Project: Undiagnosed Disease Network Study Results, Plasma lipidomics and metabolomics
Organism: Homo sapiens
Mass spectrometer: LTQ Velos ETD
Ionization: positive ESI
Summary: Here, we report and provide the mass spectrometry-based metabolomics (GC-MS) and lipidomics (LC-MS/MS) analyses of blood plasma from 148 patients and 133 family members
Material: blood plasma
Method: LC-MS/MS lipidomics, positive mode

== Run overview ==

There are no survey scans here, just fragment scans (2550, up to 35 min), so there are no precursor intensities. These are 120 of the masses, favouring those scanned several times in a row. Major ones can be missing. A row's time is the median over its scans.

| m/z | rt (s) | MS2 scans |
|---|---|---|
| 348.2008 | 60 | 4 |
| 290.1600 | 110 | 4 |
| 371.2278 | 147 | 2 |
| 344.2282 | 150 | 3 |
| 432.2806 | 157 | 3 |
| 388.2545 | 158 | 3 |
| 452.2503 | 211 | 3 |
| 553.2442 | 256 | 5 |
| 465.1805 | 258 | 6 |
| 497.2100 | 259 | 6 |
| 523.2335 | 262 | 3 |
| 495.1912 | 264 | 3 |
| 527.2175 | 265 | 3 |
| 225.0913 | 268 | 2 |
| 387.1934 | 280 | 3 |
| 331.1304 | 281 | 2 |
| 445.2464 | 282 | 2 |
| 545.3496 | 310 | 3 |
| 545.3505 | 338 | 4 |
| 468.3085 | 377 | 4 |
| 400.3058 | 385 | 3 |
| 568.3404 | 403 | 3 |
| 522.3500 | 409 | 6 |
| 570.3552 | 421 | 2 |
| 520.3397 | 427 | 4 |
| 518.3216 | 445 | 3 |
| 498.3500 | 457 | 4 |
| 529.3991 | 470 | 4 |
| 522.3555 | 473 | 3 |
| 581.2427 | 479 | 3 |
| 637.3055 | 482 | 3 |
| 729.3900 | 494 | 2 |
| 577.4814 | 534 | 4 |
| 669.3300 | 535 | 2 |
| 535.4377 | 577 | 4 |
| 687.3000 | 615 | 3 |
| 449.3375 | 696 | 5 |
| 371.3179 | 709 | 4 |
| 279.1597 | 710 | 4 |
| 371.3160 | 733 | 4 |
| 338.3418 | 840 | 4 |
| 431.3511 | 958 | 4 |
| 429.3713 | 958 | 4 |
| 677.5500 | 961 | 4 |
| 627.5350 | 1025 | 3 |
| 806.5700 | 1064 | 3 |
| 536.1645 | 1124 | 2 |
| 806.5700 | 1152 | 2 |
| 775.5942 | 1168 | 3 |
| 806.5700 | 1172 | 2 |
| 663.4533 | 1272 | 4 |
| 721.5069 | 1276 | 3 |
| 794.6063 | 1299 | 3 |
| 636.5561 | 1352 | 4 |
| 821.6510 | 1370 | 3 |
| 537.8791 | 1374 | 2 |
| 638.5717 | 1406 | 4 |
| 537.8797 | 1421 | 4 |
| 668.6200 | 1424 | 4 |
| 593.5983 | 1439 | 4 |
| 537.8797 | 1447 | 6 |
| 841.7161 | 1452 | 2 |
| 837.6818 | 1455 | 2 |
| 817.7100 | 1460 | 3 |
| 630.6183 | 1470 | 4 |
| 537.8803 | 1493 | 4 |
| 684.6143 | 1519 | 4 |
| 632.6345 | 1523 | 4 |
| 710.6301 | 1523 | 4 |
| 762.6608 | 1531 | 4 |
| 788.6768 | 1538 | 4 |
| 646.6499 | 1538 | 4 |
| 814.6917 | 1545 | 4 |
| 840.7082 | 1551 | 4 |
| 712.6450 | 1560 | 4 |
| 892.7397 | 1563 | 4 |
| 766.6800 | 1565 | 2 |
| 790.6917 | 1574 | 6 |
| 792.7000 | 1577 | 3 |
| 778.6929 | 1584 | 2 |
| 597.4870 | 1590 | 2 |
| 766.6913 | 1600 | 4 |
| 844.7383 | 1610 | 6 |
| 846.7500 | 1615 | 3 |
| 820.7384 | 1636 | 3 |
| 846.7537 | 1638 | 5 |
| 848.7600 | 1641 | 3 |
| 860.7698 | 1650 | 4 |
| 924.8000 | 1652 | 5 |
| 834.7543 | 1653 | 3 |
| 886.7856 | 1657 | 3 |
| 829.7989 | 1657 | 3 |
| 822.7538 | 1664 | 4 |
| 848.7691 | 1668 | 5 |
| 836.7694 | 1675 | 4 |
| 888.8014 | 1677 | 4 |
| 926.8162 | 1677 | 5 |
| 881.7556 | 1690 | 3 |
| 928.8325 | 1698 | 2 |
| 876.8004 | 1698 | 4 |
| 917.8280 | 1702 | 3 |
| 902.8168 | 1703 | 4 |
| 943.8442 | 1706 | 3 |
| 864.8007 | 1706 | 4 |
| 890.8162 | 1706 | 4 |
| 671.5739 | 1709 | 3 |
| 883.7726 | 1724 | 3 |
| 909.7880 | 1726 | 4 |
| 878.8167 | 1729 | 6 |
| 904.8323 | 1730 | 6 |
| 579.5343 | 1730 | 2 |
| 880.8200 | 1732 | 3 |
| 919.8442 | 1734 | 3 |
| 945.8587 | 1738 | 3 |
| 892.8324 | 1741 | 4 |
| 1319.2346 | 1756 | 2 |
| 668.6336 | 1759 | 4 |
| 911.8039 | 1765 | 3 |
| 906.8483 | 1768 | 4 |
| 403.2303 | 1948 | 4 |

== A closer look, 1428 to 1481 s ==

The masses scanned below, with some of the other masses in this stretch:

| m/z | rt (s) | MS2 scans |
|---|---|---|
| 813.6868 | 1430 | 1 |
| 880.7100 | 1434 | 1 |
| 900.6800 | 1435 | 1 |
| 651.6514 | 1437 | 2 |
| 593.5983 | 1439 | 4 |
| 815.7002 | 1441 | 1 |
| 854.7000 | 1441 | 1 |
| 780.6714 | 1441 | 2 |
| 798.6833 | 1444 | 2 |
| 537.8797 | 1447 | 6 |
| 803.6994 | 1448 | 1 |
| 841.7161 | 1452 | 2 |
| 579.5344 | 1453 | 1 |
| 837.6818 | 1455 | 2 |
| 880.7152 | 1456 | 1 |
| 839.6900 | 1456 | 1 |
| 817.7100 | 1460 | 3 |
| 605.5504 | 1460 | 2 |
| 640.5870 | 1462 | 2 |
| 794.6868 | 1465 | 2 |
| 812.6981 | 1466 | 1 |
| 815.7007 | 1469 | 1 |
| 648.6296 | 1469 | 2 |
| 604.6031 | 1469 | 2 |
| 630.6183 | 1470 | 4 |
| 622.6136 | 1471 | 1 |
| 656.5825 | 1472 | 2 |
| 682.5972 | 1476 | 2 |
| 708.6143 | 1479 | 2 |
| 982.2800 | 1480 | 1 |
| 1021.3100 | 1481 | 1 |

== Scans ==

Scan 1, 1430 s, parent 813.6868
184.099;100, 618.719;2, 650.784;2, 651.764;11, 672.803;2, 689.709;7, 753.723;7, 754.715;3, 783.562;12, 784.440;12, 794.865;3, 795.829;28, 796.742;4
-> Lipid SM 42:2;O2 (C47H93N2O6P, [M+H]+); chains and positions are not fixed. A better scan would help confirm this. Estimated probability 0.91.
Assigned peaks:
  184.099: C12H12N2+•

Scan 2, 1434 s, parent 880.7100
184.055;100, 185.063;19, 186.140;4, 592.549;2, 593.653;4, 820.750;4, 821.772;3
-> Best ion formula, uncertain: C52H99NO7P+. A better scan would help confirm this. Some main peaks are unassigned, so the spectrum may be mixed.

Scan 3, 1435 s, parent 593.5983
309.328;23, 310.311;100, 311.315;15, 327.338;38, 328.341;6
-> [M+H]+ of C38H76N2O2; probably CCCCCCCCCCCCCCCCCC(=O)NCCNC(=O)CCCCCCCCCCCCCCCCC or a near isomer. Estimated probability 0.75. Likely class: Fatty Acyls.
Assigned peaks:
  309.328: C20H41N2+
  310.311: C20H40NO+
  327.338: C20H43N2O+

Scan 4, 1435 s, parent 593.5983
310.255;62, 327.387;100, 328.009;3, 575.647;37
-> Best ion formula, uncertain: C38H77N2O2+. A better scan would help confirm this.

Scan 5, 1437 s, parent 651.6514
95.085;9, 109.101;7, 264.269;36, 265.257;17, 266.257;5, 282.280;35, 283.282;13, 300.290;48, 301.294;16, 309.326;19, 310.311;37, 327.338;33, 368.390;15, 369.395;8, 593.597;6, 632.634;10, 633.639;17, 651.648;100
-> Likely inorganic or metal-containing ion. A better scan would help confirm this. Estimated probability 0.78.

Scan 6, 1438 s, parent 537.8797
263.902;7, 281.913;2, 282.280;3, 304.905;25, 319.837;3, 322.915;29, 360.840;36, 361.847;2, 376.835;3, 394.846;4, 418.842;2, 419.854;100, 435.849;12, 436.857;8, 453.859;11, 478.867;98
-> Likely inorganic or metal-containing ion. Estimated probability 0.80.

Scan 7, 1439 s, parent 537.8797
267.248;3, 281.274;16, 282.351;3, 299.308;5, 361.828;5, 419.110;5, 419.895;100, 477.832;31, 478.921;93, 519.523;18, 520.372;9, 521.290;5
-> Likely inorganic or metal-containing ion. Estimated probability 0.65.

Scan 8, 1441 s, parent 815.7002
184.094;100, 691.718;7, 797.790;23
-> Best ion formula, uncertain: C47H96N2O6P+.

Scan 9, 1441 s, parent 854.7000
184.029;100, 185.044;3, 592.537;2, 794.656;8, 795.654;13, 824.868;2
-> Ion C50H97NO7P+, likely [M+H]+ of C50H96NO7P; structure open. A better scan would help confirm this. Estimated probability 0.71.
Assigned peaks:
  184.029: C8H9O3P+•
  795.654: C47H90NO6P+•

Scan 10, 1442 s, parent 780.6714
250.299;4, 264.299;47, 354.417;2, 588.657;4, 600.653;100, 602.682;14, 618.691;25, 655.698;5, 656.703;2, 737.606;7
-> The ion is C47H90NO7+. A better scan would help confirm this.

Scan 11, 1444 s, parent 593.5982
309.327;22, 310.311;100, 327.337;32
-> [M+H]+ of C38H76N2O2; probably CCCCCCCCCCCCCCCCCC(=O)NCCNC(=O)CCCCCCCCCCCCCCCCC or a near isomer. Estimated probability 0.75. Likely class: Fatty Acyls.
Assigned peaks:
  309.327: C20H41N2+
  310.311: C20H40NO+
  327.337: C20H43N2O+

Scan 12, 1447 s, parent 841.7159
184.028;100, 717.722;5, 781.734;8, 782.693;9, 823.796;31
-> Probably SM 44:2;O2, C49H97N2O6P, as [M+H]+. A better scan would help confirm this. Estimated probability 0.89.
Assigned peaks:
  184.028: C8H9O3P+•
  717.722: C47H93N2O2+

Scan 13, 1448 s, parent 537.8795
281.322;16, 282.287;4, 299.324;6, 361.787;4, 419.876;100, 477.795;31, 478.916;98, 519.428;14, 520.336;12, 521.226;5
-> Likely inorganic or metal-containing ion. A better scan would help confirm this. Estimated probability 0.78.

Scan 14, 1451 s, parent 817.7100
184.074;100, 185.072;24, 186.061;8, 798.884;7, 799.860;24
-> Ion C47H98N2O6P+, likely [M+H]+ of C47H97N2O6P; structure open. Estimated probability 0.79. Likely class: Sphingolipids. A better scan would help confirm this.
Assigned peaks:
  184.074: C5H15NO4P+

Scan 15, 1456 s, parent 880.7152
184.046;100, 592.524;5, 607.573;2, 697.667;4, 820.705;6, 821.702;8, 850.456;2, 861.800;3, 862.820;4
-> Best ion formula, uncertain: C52H99NO7P+. A better scan would help confirm this.

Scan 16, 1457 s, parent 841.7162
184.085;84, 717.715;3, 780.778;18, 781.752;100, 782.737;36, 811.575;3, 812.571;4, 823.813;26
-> The ion is C49H98N2O6P+. A better scan would help confirm this.

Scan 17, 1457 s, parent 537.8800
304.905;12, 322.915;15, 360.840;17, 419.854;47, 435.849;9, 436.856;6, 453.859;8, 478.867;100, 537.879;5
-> Likely inorganic or metal-containing ion. Estimated probability 0.80.

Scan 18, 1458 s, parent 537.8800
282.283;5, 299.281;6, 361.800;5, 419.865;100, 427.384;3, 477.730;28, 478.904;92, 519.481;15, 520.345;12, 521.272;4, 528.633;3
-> Likely inorganic or metal-containing ion. A better scan would help confirm this. Estimated probability 0.78.

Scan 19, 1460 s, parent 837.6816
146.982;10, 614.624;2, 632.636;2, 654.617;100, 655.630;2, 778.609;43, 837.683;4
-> Probably SM 42:1;O2, C47H95N2O6P, as [M+Na]+. Estimated probability 0.83.
Assigned peaks:
  146.982: C2H5NaO4P+
  778.609: C44H86NNaO6P+ loss of C3H9N
  837.683: C47H95N2NaO6P+ (precursor)

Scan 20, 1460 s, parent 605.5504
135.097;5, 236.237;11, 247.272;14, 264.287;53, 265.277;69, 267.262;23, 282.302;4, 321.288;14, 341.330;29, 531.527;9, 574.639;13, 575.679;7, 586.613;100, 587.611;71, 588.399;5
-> Best ion formula, uncertain: C39H73O4+.

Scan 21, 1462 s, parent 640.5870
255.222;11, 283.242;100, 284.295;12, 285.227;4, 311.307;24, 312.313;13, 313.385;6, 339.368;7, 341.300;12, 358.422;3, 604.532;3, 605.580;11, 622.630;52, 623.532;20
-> Ion C39H78NO5+, likely [M+NH4]+ of C39H74O5; structure open.

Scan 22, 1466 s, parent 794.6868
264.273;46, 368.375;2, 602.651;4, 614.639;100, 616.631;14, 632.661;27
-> Probably HexCer 42:1;O2, C48H93NO8, as [M+H-H2O]+. A better scan would help confirm this. Estimated probability 0.86.

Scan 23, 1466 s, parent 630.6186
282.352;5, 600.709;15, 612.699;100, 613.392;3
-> The ion is C42H80NO2+. A better scan would help confirm this. Some main peaks are unassigned, so the spectrum may be mixed.

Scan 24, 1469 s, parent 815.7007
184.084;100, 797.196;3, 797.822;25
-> Probably SM 42:1;O2, C47H95N2O6P, as [M+H]+. Estimated probability 0.74.
Assigned peaks:
  184.084: C8H12N2O3+•

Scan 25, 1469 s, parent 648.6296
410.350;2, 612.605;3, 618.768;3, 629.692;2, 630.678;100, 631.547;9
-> The ion is C42H82NO3+. A better scan would help confirm this. Some main peaks are unassigned, so the spectrum may be mixed.

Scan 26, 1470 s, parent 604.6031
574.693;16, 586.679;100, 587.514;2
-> The ion is C40H78NO2+. A better scan would help confirm this. Some main peaks are unassigned, so the spectrum may be mixed.

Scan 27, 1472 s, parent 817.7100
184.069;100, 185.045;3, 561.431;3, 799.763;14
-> Best ion formula, uncertain: C47H98N2O6P+. A better scan would help confirm this.

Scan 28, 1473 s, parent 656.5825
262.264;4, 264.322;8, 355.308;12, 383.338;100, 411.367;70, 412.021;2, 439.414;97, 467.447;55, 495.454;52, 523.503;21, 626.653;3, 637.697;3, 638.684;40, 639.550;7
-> The ion is C39H78NO6+.

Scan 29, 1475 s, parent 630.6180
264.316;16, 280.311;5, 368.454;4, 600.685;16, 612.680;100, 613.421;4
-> The ion is C42H80NO2+. A better scan would help confirm this. Some main peaks are unassigned, so the spectrum may be mixed.

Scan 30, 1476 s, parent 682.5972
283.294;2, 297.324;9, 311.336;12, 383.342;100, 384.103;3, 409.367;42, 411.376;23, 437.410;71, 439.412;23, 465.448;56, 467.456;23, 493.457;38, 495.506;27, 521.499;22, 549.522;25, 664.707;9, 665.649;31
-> Best ion formula, uncertain: C41H80NO6+. A better scan would help confirm this.

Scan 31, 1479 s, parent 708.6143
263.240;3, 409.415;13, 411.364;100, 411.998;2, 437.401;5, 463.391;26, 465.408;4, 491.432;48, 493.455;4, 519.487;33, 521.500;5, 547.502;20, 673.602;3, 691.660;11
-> The ion is C43H82NO6+. A better scan would help confirm this. Some main peaks are unassigned, so the spectrum may be mixed.

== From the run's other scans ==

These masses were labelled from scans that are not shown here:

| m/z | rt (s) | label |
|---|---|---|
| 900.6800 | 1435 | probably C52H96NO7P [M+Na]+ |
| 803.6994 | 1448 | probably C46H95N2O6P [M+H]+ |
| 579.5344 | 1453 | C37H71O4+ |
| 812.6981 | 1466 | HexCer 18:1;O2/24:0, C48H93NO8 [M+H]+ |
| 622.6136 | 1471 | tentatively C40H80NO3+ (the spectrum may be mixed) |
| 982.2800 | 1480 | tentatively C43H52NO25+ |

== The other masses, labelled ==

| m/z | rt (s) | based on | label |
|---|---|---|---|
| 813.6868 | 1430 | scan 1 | likely SM 42:2;O2, C47H93N2O6P [M+H]+ |
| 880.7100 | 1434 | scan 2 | tentatively C52H99NO7P+ (the spectrum may be mixed) |
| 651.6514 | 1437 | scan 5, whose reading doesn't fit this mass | not assigned |
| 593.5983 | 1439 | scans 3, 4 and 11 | likely CCCCCCCCCCCCCCCCCC(=O)NCCNC(=O)CCCCCCCCCCCCCCCCC or an isomer, C38H76N2O2 [M+H]+, usually a lab contaminant |
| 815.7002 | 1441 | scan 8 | tentatively C47H96N2O6P+ |
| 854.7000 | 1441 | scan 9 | probably C50H96NO7P [M+H]+ |
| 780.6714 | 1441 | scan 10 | probably C47H90NO7+ |
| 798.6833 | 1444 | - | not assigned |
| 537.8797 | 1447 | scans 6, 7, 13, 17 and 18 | probably an inorganic or metal-containing ion |
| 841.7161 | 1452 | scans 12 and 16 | likely SM 44:2;O2, C49H97N2O6P [M+H]+ |
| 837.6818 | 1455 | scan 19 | likely SM 42:1;O2, C47H95N2O6P [M+Na]+ |
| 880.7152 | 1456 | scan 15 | tentatively C52H99NO7P+ |
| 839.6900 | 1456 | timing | probably [M+Na]+ of the molecule that gives 817.7100 (C47H97N2O6P) |
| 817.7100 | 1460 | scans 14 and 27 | probably C47H97N2O6P [M+H]+ |
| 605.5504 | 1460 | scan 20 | tentatively C39H73O4+ |
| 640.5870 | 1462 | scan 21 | probably C39H74O5 [M+NH4]+ |
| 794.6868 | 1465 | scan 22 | likely HexCer 42:1;O2, C48H93NO8 [M+H-H2O]+ |
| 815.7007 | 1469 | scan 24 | likely SM 42:1;O2, C47H95N2O6P [M+H]+ |
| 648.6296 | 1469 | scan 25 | probably C42H82NO3+ (the spectrum may be mixed) |
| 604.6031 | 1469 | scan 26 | probably C40H78NO2+ (the spectrum may be mixed) |
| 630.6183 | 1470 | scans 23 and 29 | probably C42H80NO2+ (the spectrum may be mixed) |
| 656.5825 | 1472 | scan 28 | probably C39H78NO6+ |
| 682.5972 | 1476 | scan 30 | tentatively C41H80NO6+ |
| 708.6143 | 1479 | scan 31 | probably C43H82NO6+ (the spectrum may be mixed) |
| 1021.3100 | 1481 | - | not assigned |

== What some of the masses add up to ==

- At 1460 s, 2 masses probably come from one molecule, C47H97N2O6P: 817.7100 [M+H]+ and 839.6900 [M+Na]+.